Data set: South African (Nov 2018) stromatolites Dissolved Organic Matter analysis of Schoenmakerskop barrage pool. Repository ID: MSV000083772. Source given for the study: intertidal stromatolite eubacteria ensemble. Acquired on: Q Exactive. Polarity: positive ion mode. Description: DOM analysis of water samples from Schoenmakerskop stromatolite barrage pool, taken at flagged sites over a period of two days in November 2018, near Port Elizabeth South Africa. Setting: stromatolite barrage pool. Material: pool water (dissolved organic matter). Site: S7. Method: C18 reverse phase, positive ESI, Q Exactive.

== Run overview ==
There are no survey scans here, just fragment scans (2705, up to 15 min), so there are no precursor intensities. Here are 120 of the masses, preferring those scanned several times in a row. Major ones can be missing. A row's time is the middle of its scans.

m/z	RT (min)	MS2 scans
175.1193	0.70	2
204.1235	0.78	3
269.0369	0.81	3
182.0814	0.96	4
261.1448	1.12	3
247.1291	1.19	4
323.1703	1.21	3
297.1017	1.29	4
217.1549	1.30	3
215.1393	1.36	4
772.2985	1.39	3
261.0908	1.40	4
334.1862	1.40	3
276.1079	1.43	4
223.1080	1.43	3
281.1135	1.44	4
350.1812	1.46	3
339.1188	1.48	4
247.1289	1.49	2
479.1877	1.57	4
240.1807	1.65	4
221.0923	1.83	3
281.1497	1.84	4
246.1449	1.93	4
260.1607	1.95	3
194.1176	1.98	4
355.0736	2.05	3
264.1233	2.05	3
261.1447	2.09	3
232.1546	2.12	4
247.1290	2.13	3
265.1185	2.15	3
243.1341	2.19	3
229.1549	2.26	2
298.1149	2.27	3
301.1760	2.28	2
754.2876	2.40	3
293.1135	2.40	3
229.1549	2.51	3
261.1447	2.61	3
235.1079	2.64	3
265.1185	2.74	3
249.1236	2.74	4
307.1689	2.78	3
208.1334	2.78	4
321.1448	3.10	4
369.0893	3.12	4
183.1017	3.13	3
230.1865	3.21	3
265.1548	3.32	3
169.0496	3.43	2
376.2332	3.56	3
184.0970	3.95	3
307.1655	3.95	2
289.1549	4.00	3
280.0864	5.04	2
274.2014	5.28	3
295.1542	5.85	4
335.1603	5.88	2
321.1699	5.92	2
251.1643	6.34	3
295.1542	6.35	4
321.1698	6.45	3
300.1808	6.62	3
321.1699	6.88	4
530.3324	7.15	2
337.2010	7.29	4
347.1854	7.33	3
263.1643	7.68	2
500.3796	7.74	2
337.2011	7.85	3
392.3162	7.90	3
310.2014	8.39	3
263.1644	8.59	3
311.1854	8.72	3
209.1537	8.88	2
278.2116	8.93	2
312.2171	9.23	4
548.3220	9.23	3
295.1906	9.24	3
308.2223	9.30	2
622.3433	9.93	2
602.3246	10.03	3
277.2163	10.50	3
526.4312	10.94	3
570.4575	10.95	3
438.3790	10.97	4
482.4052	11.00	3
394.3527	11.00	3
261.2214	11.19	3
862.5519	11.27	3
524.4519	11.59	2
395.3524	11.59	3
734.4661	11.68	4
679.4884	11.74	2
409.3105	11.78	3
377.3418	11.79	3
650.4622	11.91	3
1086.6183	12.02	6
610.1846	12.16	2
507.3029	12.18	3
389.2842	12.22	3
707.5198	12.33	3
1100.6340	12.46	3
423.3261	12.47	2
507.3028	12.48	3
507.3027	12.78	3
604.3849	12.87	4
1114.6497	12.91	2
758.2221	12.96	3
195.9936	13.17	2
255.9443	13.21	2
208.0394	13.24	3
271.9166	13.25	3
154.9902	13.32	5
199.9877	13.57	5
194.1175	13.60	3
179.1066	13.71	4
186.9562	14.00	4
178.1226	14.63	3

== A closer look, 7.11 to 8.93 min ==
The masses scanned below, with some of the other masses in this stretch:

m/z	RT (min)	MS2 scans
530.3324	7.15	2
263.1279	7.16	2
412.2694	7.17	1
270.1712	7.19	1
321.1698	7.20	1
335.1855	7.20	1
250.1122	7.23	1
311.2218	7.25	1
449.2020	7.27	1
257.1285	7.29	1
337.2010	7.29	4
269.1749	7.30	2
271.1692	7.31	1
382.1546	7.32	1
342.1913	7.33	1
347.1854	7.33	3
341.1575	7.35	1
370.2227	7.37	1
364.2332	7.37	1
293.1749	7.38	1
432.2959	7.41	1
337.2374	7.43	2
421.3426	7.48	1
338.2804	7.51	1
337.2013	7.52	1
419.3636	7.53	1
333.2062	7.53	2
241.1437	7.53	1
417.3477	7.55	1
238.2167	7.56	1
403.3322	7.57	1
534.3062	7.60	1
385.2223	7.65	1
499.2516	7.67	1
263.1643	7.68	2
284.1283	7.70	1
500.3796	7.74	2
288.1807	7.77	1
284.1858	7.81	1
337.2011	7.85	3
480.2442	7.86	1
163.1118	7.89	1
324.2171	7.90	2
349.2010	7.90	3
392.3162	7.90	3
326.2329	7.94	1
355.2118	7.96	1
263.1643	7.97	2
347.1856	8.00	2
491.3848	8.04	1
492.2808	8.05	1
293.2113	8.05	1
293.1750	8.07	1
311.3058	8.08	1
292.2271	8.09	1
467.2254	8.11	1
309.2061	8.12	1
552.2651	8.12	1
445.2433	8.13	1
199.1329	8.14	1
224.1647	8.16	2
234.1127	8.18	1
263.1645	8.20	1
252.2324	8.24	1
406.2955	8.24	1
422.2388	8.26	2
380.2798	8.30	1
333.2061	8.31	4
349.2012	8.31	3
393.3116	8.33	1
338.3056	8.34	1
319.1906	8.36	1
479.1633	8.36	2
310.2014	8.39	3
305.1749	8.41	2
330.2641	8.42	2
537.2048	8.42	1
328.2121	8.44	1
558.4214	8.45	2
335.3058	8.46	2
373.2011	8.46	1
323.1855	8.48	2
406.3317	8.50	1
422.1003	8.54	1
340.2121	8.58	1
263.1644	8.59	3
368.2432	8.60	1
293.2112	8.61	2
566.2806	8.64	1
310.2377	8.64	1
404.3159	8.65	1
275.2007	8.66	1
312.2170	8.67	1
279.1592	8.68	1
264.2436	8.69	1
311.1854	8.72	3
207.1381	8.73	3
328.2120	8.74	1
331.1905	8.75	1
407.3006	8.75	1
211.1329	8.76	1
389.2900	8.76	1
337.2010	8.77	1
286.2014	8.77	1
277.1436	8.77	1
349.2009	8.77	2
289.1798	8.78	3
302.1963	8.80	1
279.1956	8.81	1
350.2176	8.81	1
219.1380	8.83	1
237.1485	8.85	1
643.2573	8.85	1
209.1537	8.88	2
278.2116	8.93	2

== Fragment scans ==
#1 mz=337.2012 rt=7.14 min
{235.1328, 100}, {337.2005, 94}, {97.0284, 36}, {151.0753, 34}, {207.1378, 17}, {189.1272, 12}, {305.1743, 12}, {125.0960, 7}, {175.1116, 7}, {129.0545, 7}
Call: Composition C19H29O5+; not identified further.
Peak formulas, by exact mass: 97.0284 C5H5O2+; 125.0960 C8H13O+; 129.0545 C6H9O3+; 151.0753 C9H11O2+; 175.1116 C12H15O+; 189.1272 C13H17O+; 207.1378 C13H19O2+; 235.1328 C14H19O3+; 305.1743 C18H25O4+; 337.2005 precursor

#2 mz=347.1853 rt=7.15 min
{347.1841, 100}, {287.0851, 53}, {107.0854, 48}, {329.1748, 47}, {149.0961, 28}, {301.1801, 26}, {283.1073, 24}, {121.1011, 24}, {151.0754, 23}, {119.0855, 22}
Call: Composition C20H27O5+; not identified further.
Peak formulas, by exact mass: 107.0854 C8H11+; 119.0855 C9H11+; 149.0961 C10H13O+; 151.0754 C9H11O2+; 301.1801 C19H25O3+; 329.1748 C20H25O4+; 347.1841 precursor

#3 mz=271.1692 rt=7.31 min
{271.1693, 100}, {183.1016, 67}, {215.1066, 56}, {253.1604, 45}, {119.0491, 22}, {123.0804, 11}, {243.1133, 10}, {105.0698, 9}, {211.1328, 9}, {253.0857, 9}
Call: Composition C18H23O2+; not identified further.

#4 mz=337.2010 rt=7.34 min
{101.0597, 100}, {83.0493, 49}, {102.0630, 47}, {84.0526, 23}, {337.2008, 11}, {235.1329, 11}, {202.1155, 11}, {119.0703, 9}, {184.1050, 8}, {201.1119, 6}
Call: Composition C19H29O5+; not identified further. A better scan would help confirm this.
Peak formulas, by exact mass: 83.0493 C5H7O+; 101.0597 C5H9O2+; 119.0703 C5H11O3+; 201.1119 C10H17O4+; 235.1329 C14H19O3+; 337.2008 precursor

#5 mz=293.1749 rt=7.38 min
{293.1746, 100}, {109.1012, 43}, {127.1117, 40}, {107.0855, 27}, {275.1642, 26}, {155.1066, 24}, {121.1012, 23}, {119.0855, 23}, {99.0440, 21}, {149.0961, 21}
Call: Composition C17H25O4+; not identified further. A better scan would help confirm this.
Peak formulas, by exact mass: 99.0440 C5H7O2+; 107.0855 C8H11+; 109.1012 C8H13+; 119.0855 C9H11+; 127.1117 C8H15O+; 149.0961 C10H13O+; 155.1066 C9H15O2+; 275.1642 C17H23O3+; 293.1746 precursor

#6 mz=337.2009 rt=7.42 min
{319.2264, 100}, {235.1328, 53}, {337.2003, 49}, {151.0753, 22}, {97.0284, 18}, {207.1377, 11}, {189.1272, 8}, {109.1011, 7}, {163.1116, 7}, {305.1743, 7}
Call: Composition C19H29O5+; not identified further.
Peak formulas, by exact mass: 97.0284 C5H5O2+; 109.1011 C8H13+; 151.0753 C9H11O2+; 163.1116 C11H15O+; 189.1272 C13H17O+; 207.1377 C13H19O2+; 235.1328 C14H19O3+; 305.1743 C18H25O4+; 337.2003 precursor

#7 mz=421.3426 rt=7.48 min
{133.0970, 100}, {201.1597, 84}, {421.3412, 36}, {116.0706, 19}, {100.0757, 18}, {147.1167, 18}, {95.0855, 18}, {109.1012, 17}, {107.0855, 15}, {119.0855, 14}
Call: Candidate ion formulas, none certain: C25H45N2O3+ 0.77. Top candidate: [M+H]+ of C25H44N2O3. Under C25H45N2O3+: fragment formulas: 201.1597 C10H21N2O2+, 147.1167 C11H15+, 119.0855 C9H11+, 116.0706 C5H10NO2+, 109.1012 C8H13+, 107.0855 C8H11+, 100.0757 C5H10NO+, 95.0855 C7H11+.

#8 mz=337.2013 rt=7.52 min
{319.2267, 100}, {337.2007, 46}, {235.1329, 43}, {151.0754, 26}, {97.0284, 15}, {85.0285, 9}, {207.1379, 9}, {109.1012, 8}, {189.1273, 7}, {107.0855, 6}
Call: Composition C19H29O5+; not identified further.

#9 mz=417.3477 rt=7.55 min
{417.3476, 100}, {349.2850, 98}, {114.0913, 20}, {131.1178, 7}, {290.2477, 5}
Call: Best ion formula, uncertain: C26H45N2O2+.
Peak formulas, by exact mass: 114.0913 C6H12NO+; 131.1178 C6H15N2O+; 290.2477 C19H32NO+; 349.2850 C21H37N2O2+; 417.3476 precursor

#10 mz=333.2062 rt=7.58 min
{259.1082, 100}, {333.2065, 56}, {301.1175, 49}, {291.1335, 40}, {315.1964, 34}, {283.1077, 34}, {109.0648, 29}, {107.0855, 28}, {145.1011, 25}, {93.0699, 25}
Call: Likely formula C20H28O4 ([M+H]+, ion C20H29O4+).
Peak formulas, by exact mass: 93.0699 C7H9+; 107.0855 C8H11+; 109.0648 C7H9O+; 315.1964 C20H27O3+; 333.2065 precursor

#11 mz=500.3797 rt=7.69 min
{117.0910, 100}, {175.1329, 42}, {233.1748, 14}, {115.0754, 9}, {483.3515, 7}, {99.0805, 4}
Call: [M+NH4]+ of C24H50O9, probably PPG (8), CC(O)COC(C)COC(C)COC(C)COC(C)COC(C)COC(C)COC(C)CO. Likely class: Organooxygen compounds.
Ranked candidates for C24H50O9 [M+NH4]+: PPG (8), CC(O)COC(C)COC(C)COC(C)COC(C)COC(C)COC(C)COC(C)CO: 0.74; OCCCOCCCOCCCOCCCOCCCOCCCOCCCOCCCO: 0.05; CC(O)COC(C)COC(C)COC(C)COCC(C)OCC(C)OCC(C)OCC(C)O: 0.04; not listed: 0.17
Peak formulas, by exact mass: 99.0805 C6H11O+; 115.0754 C6H11O2+; 117.0910 C6H13O2+; 175.1329 C9H19O3+; 233.1748 C12H25O4+; 483.3515 C24H51O9+

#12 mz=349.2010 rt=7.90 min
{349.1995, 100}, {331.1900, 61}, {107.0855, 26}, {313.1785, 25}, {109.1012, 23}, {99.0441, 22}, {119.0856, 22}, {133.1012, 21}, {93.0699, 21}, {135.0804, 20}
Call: Likely formula C20H28O5 ([M+H]+, ion C20H29O5+).
Peak formulas, by exact mass: 93.0699 C7H9+; 99.0441 C5H7O2+; 107.0855 C8H11+; 109.1012 C8H13+; 119.0856 C9H11+; 135.0804 C9H11O+; 331.1900 C20H27O4+; 349.1995 precursor

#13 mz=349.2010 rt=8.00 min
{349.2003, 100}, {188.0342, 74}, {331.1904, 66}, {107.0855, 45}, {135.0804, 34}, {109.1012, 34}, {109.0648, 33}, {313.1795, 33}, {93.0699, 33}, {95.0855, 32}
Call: Composition C20H29O5+; not identified further.
Peak formulas, by exact mass: 93.0699 C7H9+; 95.0855 C7H11+; 107.0855 C8H11+; 109.0648 C7H9O+; 109.1012 C8H13+; 135.0804 C9H11O+; 313.1795 C20H25O3+; 331.1904 C20H27O4+; 349.2003 precursor

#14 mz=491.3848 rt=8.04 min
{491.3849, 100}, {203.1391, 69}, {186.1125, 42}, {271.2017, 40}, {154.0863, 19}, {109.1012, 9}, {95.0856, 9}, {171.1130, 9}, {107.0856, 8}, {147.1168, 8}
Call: Likely formula C29H50N2O4 ([M+H]+, ion C29H51N2O4+).
Peak formulas, by exact mass: 95.0856 C7H11+; 107.0856 C8H11+; 109.1012 C8H13+; 147.1168 C11H15+; 154.0863 C8H12NO2+; 171.1130 C8H15N2O2+; 186.1125 C9H16NO3+; 203.1391 C9H19N2O3+; 271.2017 C14H27N2O3+; 491.3849 precursor

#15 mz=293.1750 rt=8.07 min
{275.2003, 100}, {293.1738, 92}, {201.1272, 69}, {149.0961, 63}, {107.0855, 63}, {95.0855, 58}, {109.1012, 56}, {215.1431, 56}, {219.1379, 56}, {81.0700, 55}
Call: Composition C17H25O4+; not identified further.
Peak formulas, by exact mass: 81.0700 C6H9+; 95.0855 C7H11+; 107.0855 C8H11+; 109.1012 C8H13+; 149.0961 C10H13O+; 201.1272 C14H17O+; 215.1431 C15H19O+; 219.1379 C14H19O2+; 293.1738 precursor

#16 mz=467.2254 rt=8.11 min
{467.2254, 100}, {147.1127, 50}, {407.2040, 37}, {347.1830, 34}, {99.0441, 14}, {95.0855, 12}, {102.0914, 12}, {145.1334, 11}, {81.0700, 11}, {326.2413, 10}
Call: Neutral losses: C2H4O2 to 407.2040. Fragments with one fitting formula: 147.1127 C6H15N2O2+, 145.1334 C7H17N2O+, 102.0914 C5H12NO+, 99.0441 C5H7O2+, 95.0855 C7H11+, 81.0700 C6H9+. Candidate ion formulas, none certain: C20H31N6O7+ 0.33.

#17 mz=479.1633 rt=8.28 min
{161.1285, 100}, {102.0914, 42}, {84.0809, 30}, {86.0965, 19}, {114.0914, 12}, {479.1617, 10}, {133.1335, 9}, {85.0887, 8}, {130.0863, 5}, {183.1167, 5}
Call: Fragments with one fitting formula: 161.1285 C7H17N2O2+, 133.1335 C6H17N2O+, 130.0863 C6H12NO2+, 114.0914 C6H12NO+, 102.0914 C5H12NO+, 86.0965 C5H12N+, 84.0809 C5H10N+. Candidate ion formulas, none certain: C26H27N2O5S+ 0.19.

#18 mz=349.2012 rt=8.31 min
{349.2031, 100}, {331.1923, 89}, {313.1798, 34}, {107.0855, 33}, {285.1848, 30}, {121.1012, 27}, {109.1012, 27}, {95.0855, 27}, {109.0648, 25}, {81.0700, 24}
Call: Neutral losses: 2 H2O to 313.1798, CH2O2 + H2O to 285.1848. Fragments with one fitting formula: 109.1012 C8H13+, 109.0648 C7H9O+, 107.0855 C8H11+, 95.0855 C7H11+, 81.0700 C6H9+.

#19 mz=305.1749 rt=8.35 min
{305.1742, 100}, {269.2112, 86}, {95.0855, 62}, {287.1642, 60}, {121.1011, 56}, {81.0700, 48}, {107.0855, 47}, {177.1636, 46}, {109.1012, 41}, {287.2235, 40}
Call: Composition C18H25O4+; not identified further.
Ranked candidates for C18H24O4 [M+H]+: C=C1CCC(C2CC(=O)OC2=O)C(=O)CCC2C1CC2(C)C: 0.07; CC(C=CC1(O)C(C)=C(C2CC2)C(=O)CC1(C)C)=CC(=O)O: 0.06; not listed: 0.87
Peak formulas, by exact mass: 81.0700 C6H9+; 95.0855 C7H11+; 107.0855 C8H11+; 109.1012 C8H13+; 177.1636 C13H21+; 287.1642 C18H23O3+; 305.1742 precursor

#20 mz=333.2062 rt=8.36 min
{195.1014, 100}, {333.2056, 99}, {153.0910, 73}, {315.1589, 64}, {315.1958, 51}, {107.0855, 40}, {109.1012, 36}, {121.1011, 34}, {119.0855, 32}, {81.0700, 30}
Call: Likely formula C20H28O4 ([M+H]+, ion C20H29O4+).
Peak formulas, by exact mass: 81.0700 C6H9+; 107.0855 C8H11+; 109.1012 C8H13+; 119.0855 C9H11+; 153.0910 C9H13O2+; 195.1014 C11H15O3+; 315.1958 C20H27O3+; 333.2056 precursor

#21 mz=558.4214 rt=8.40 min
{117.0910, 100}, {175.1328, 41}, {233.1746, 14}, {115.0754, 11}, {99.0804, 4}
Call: Tentatively PPG (9), CC(O)COC(C)COC(C)COC(C)COC(C)COC(C)COC(C)COC(C)COC(C)CO (C27H56O10, [M+NH4]+). Likely class: Organooxygen compounds.
Ranked candidates for C27H56O10 [M+NH4]+: PPG (9), CC(O)COC(C)COC(C)COC(C)COC(C)COC(C)COC(C)COC(C)COC(C)CO: 0.66; not listed: 0.34
Peak formulas, by exact mass: 99.0804 C6H11O+; 115.0754 C6H11O2+; 117.0910 C6H13O2+; 175.1328 C9H19O3+; 233.1746 C12H25O4+

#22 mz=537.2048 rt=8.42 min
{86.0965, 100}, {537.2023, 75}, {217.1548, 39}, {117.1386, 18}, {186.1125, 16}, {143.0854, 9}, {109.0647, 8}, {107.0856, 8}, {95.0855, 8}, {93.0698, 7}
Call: Candidate ion formulas, none certain: C20H33N4O13+ 0.55. Top candidate: [M+H]+ of C20H32N4O13. Under C20H33N4O13+: fragment formulas: 217.1548 C10H21N2O3+, 186.1125 C9H16NO3+, 143.0854 C11H11+, 117.1386 C6H17N2+, 109.0647 C7H9O+, 107.0856 C8H11+, 95.0855 C7H11+, 93.0698 C7H9+, 86.0965 C5H12N+.

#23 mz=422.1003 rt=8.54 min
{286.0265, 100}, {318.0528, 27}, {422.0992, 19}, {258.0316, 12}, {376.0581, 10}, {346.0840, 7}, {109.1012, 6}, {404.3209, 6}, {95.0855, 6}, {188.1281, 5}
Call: [M+H]+ of C20H20ClNO7, probably O-Des[2-aminoethyl]-O-carboxymethyl dehydroamlodipine, CCOC(=O)c1c(COCC(=O)O)nc(C)c(C(=O)OC)c1-c1ccccc1Cl. Likely class: Benzene and substituted derivatives.
Ranked candidates for C20H20ClNO7 [M+H]+: O-Des[2-aminoethyl]-O-carboxymethyl dehydroamlodipine, CCOC(=O)c1c(COCC(=O)O)nc(C)c(C(=O)OC)c1-c1ccccc1Cl: 0.89; not listed: 0.11
Peak formulas, by exact mass: 95.0855 C7H11+; 109.1012 C8H13+; 258.0316 C14H9ClNO2+; 286.0265 C15H9ClNO3+; 318.0528 C16H13ClNO4+; 346.0840 C18H17ClNO4+; 376.0581 C18H15ClNO6+; 422.0992 precursor

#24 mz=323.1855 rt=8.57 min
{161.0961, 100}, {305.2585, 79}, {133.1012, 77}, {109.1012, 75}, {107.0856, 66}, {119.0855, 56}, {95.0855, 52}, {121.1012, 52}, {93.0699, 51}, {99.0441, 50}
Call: Best ion formula, uncertain: C18H27O5+.
Peak formulas, by exact mass: 93.0699 C7H9+; 95.0855 C7H11+; 99.0441 C5H7O2+; 107.0856 C8H11+; 109.1012 C8H13+; 119.0855 C9H11+; 161.0961 C11H13O+

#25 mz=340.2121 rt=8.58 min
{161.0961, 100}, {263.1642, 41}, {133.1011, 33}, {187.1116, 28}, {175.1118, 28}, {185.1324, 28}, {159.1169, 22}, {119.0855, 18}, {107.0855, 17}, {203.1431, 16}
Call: Likely formula C18H26O5 ([M+NH4]+, ion C18H30NO5+).
Peak formulas, by exact mass: 107.0855 C8H11+; 119.0855 C9H11+; 159.1169 C12H15+; 161.0961 C11H13O+; 175.1118 C12H15O+; 185.1324 C14H17+; 187.1116 C13H15O+; 203.1431 C14H19O+; 263.1642 C16H23O3+

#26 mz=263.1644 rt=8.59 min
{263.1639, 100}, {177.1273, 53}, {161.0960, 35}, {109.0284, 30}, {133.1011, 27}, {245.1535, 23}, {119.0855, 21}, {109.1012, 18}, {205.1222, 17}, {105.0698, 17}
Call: Composition C16H23O3+; not identified further.
Peak formulas, by exact mass: 105.0698 C8H9+; 109.0284 C6H5O2+; 109.1012 C8H13+; 119.0855 C9H11+; 161.0960 C11H13O+; 177.1273 C12H17O+; 205.1222 C13H17O2+; 245.1535 C16H21O2+; 263.1639 precursor

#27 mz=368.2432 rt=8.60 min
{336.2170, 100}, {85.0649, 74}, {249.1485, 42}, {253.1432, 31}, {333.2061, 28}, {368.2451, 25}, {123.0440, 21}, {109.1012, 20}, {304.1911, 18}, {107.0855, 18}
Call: Composition C20H34NO5+; not identified further.
Peak formulas, by exact mass: 85.0649 C5H9O+; 107.0855 C8H11+; 109.1012 C8H13+; 123.0440 C7H7O2+; 249.1485 C15H21O3+; 253.1432 C14H21O4+; 304.1911 C18H26NO3+; 333.2061 C20H29O4+; 336.2170 C19H30NO4+; 368.2451 precursor

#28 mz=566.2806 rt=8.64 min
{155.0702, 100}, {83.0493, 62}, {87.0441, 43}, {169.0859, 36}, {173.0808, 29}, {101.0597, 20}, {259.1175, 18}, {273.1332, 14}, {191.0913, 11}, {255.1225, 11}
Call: Likely formula C25H40O13 ([M+NH4]+, ion C25H44NO13+). Likely class: Carboxylic acids and derivatives.
Peak formulas, by exact mass: 83.0493 C5H7O+; 87.0441 C4H7O2+; 101.0597 C5H9O2+; 155.0702 C8H11O3+; 169.0859 C9H13O3+; 173.0808 C8H13O4+; 191.0913 C8H15O5+; 255.1225 C13H19O5+; 259.1175 C12H19O6+; 273.1332 C13H21O6+

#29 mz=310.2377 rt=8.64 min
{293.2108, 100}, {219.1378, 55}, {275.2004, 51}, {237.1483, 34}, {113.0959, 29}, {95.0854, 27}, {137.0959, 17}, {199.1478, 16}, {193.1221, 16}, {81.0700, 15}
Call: Composition C18H32NO3+; not identified further.
Peak formulas, by exact mass: 81.0700 C6H9+; 95.0854 C7H11+; 113.0959 C7H13O+; 137.0959 C9H13O+; 193.1221 C12H17O2+; 199.1478 C15H19+; 237.1483 C14H21O3+; 275.2004 C18H27O2+; 293.2108 C18H29O3+

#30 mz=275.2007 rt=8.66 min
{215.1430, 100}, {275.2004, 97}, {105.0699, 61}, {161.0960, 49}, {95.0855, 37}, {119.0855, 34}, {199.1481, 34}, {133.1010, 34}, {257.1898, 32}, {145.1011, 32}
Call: Composition C18H27O2+; not identified further.
Peak formulas, by exact mass: 95.0855 C7H11+; 105.0699 C8H9+; 119.0855 C9H11+; 161.0960 C11H13O+; 199.1481 C15H19+; 215.1430 C15H19O+; 257.1898 C18H25O+; 275.2004 precursor

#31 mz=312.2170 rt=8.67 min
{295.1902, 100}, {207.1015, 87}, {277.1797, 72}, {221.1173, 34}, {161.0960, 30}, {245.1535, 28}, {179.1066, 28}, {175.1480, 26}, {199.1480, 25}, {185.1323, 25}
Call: Likely formula C17H26O4 ([M+NH4]+, ion C17H30NO4+).
Peak formulas, by exact mass: 161.0960 C11H13O+; 175.1480 C13H19+; 179.1066 C11H15O2+; 185.1323 C14H17+; 199.1480 C15H19+; 245.1535 C16H21O2+; 277.1797 C17H25O3+; 295.1902 C17H27O4+

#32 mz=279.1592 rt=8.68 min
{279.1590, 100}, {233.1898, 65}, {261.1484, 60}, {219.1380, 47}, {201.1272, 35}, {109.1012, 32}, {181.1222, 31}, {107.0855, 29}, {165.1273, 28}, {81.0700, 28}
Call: Composition C16H23O4+; not identified further.
Peak formulas, by exact mass: 81.0700 C6H9+; 107.0855 C8H11+; 109.1012 C8H13+; 165.1273 C11H17O+; 181.1222 C11H17O2+; 201.1272 C14H17O+; 219.1380 C14H19O2+; 261.1484 C16H21O3+; 279.1590 precursor

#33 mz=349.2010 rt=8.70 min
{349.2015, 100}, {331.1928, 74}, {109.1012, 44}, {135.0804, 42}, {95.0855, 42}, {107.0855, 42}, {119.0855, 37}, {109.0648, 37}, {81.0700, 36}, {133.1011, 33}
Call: Likely formula C20H28O5 ([M+H]+, ion C20H29O5+).
Peak formulas, by exact mass: 81.0700 C6H9+; 95.0855 C7H11+; 107.0855 C8H11+; 109.0648 C7H9O+; 109.1012 C8H13+; 119.0855 C9H11+; 135.0804 C9H11O+; 349.2015 precursor

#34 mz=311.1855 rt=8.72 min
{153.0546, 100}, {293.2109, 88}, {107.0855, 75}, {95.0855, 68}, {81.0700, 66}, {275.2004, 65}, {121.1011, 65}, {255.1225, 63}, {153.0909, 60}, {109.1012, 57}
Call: Best ion formula, uncertain: C17H27O5+.
Peak formulas, by exact mass: 81.0700 C6H9+; 95.0855 C7H11+; 107.0855 C8H11+; 109.1012 C8H13+; 153.0546 C8H9O3+; 153.0909 C9H13O2+; 255.1225 C13H19O5+

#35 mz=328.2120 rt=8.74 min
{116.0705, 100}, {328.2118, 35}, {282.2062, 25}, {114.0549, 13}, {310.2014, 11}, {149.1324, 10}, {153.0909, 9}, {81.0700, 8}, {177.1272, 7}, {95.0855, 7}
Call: Composition C17H30NO5+; not identified further. Likely class: Carboxylic acids and derivatives.
Peak formulas, by exact mass: 81.0700 C6H9+; 95.0855 C7H11+; 114.0549 C5H8NO2+; 116.0705 C5H10NO2+; 149.1324 C11H17+; 153.0909 C9H13O2+; 177.1272 C12H17O+; 282.2062 C16H28NO3+; 310.2014 C17H28NO4+; 328.2118 precursor

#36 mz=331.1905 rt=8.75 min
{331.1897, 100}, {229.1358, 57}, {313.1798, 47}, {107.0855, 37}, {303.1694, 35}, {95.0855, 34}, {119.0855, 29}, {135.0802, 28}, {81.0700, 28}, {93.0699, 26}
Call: Composition C20H27O4+; not identified further.
Peak formulas, by exact mass: 81.0700 C6H9+; 93.0699 C7H9+; 95.0855 C7H11+; 107.0855 C8H11+; 119.0855 C9H11+; 135.0802 C9H11O+; 313.1798 C20H25O3+; 331.1897 precursor

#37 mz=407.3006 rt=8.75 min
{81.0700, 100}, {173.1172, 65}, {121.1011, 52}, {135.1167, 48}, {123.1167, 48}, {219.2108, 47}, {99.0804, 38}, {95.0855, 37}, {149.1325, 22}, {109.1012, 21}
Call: Candidate ion formulas, none certain: C21H43O7+ 0.82. Top candidate: [M+H]+ of C21H42O7. Under C21H43O7+: peaks explained: 219.2108 C16H27+, 173.1172 C9H17O3+, 149.1325 C11H17+, 135.1167 C10H15+, 123.1167 C9H15+, 109.1012 C8H13+, 99.0804 C6H11O+, 95.0855 C7H11+, 81.0700 C6H9+.

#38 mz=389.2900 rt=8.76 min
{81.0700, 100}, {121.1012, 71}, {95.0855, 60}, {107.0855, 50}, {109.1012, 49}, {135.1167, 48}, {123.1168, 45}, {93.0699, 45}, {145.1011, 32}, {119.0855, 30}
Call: Candidate ion formulas, none certain: C21H41O6+ 0.87. Top candidate: [M+H]+ of C21H40O6. Under C21H41O6+: assigned product ions: 135.1167 C10H15+, 123.1168 C9H15+, 119.0855 C9H11+, 109.1012 C8H13+, 107.0855 C8H11+, 95.0855 C7H11+, 93.0699 C7H9+, 81.0700 C6H9+.

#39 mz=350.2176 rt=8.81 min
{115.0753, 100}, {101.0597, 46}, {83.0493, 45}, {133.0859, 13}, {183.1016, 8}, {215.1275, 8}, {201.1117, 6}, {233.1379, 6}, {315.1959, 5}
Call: Likely formula C16H28O7 ([M+NH4]+, ion C16H32NO7+).
Peak formulas, by exact mass: 83.0493 C5H7O+; 101.0597 C5H9O2+; 115.0753 C6H11O2+; 183.1016 C10H15O3+; 201.1117 C10H17O4+; 215.1275 C11H19O4+; 233.1379 C11H21O5+

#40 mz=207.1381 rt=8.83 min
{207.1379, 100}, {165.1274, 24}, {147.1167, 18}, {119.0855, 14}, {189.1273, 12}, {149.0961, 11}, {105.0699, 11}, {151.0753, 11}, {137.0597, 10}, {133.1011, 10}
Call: Composition C13H19O2+; not identified further.
Peak formulas, by exact mass: 105.0699 C8H9+; 119.0855 C9H11+; 137.0597 C8H9O2+; 147.1167 C11H15+; 149.0961 C10H13O+; 151.0753 C9H11O2+; 165.1274 C11H17O+; 189.1273 C13H17O+; 207.1379 precursor

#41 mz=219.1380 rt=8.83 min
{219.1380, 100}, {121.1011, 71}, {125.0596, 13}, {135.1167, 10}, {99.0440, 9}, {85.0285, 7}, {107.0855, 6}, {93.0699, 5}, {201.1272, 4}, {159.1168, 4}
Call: Composition C14H19O2+; not identified further. May be an in-source fragment.
Peak formulas, by exact mass: 85.0285 C4H5O2+; 93.0699 C7H9+; 99.0440 C5H7O2+; 107.0855 C8H11+; 125.0596 C7H9O2+; 135.1167 C10H15+; 159.1168 C12H15+; 201.1272 C14H17O+; 219.1380 precursor

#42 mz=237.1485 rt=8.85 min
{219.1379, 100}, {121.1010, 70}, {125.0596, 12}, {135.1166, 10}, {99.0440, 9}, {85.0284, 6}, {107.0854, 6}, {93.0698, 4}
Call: Likely formula C14H20O3 ([M+H]+, ion C14H21O3+).
Peak formulas, by exact mass: 85.0284 C4H5O2+; 93.0698 C7H9+; 99.0440 C5H7O2+; 107.0854 C8H11+; 125.0596 C7H9O2+; 135.1166 C10H15+; 219.1379 C14H19O2+

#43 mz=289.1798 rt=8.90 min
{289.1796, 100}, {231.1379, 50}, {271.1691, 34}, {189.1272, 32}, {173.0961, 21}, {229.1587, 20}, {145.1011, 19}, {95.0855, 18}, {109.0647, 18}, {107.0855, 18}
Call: Composition C18H25O3+; not identified further.
Peak formulas, by exact mass: 95.0855 C7H11+; 107.0855 C8H11+; 109.0647 C7H9O+; 173.0961 C12H13O+; 189.1272 C13H17O+; 229.1587 C16H21O+; 231.1379 C15H19O2+; 271.1691 C18H23O2+; 289.1796 precursor

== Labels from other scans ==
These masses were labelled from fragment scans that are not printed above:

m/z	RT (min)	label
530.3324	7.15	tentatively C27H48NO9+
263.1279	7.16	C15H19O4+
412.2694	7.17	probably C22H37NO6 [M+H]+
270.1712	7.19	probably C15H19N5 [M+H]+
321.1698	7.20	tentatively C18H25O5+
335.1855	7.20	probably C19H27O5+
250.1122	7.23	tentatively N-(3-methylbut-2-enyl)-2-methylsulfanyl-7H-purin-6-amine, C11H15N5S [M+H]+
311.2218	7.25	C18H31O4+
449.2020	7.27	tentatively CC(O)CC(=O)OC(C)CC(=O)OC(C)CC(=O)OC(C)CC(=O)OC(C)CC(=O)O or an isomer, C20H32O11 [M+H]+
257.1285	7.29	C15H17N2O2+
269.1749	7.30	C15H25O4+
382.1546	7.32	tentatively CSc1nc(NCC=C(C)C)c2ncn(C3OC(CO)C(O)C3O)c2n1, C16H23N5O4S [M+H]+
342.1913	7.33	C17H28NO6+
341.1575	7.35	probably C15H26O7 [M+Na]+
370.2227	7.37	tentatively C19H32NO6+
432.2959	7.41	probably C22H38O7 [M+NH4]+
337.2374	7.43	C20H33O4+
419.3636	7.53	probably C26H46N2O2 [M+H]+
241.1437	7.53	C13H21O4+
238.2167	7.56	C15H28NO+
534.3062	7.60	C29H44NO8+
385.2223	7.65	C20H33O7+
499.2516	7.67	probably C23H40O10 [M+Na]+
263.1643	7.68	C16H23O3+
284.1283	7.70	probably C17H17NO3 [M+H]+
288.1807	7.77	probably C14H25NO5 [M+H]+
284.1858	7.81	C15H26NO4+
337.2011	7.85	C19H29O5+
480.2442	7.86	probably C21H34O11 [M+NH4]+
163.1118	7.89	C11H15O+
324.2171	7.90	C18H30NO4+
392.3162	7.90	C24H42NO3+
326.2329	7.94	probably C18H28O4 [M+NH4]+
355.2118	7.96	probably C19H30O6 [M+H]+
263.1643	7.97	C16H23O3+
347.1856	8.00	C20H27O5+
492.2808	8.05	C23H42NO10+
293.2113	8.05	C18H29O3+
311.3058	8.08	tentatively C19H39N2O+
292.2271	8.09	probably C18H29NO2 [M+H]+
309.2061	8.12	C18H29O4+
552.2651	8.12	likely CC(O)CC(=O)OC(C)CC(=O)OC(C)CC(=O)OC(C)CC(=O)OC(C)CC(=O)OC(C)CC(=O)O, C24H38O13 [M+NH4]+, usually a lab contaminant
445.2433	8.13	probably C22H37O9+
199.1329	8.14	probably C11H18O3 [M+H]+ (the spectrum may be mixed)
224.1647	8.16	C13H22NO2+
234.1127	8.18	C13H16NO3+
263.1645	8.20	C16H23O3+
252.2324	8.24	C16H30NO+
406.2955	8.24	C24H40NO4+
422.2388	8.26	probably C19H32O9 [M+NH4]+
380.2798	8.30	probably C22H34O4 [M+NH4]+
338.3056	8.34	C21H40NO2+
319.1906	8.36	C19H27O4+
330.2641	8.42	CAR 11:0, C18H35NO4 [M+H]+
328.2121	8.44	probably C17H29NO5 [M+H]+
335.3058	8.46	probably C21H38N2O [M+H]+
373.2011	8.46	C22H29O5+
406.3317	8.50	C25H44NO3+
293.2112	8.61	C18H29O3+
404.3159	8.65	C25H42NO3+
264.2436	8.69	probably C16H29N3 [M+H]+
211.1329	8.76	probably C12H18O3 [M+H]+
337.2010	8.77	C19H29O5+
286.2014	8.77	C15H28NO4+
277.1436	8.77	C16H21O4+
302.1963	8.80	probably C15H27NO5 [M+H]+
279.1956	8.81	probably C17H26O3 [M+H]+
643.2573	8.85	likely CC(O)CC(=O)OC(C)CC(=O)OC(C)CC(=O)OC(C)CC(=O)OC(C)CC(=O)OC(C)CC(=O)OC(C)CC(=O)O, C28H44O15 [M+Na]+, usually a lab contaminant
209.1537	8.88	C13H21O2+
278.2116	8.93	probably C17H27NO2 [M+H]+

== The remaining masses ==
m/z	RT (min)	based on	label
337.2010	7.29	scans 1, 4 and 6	C19H29O5+
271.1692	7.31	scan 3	probably C18H23O2+
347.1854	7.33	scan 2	C20H27O5+
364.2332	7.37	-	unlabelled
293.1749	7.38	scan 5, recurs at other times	probably C17H25O4+ (perhaps background, or a peak's tail)
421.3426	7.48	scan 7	unlabelled
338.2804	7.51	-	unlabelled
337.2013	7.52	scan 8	probably C19H29O5+
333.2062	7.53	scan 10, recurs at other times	probably C20H28O4 [M+H]+ (perhaps background, or a peak's tail)
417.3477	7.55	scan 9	tentatively C26H45N2O2+
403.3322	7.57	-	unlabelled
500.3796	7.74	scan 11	likely PPG (8), C24H50O9 [M+NH4]+, usually a lab contaminant
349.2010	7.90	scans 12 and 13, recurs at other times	probably C20H28O5 [M+H]+ (perhaps background, or a peak's tail)
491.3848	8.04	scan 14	probably C29H50N2O4 [M+H]+
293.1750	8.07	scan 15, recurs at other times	C17H25O4+ (perhaps background, or a peak's tail)
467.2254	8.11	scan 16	unlabelled
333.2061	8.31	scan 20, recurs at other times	probably C20H28O4 [M+H]+ (perhaps background, or a peak's tail)
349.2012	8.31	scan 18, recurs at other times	unlabelled (perhaps background, or a peak's tail)
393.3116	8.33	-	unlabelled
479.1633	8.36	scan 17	unlabelled
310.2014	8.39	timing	probably [M+H-H2O]+ of the molecule that gives 328.2121 (C17H29NO5)
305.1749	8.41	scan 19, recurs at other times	C18H25O4+ (perhaps background, or a peak's tail)
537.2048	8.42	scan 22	unlabelled
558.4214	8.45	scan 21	tentatively PPG (9), C27H56O10 [M+NH4]+, usually a lab contaminant
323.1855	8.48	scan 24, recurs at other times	tentatively C18H27O5+ (perhaps background, or a peak's tail)
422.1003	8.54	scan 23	likely O-Des[2-aminoethyl]-O-carboxymethyl dehydroamlodipine, C20H20ClNO7 [M+H]+
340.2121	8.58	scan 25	probably C18H26O5 [M+NH4]+
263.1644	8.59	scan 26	C16H23O3+
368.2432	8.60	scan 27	C20H34NO5+
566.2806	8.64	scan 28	probably C25H40O13 [M+NH4]+
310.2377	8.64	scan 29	C18H32NO3+
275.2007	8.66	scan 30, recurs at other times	C18H27O2+ (perhaps background, or a peak's tail)
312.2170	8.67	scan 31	probably C17H26O4 [M+NH4]+
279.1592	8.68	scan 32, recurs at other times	C16H23O4+ (perhaps background, or a peak's tail)
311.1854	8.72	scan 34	tentatively C17H27O5+
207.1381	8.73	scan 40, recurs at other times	C13H19O2+ (perhaps background, or a peak's tail)
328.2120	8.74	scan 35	C17H30NO5+
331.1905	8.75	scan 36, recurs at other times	C20H27O4+ (perhaps background, or a peak's tail)
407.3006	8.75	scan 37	unlabelled
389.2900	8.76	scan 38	unlabelled
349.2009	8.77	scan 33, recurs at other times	probably C20H28O5 [M+H]+ (perhaps background, or a peak's tail)
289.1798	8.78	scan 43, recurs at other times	C18H25O3+ (perhaps background, or a peak's tail)
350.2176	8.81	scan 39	probably C16H28O7 [M+NH4]+
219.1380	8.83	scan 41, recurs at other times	C14H19O2+ (perhaps background, or a peak's tail)
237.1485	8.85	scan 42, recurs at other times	probably C14H20O3 [M+H]+ (perhaps background, or a peak's tail)

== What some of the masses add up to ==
- At 8.44 min, 2 masses probably come from one molecule, C17H29NO5: 328.2121 [M+H]+ and 310.2014 [M+H-H2O]+.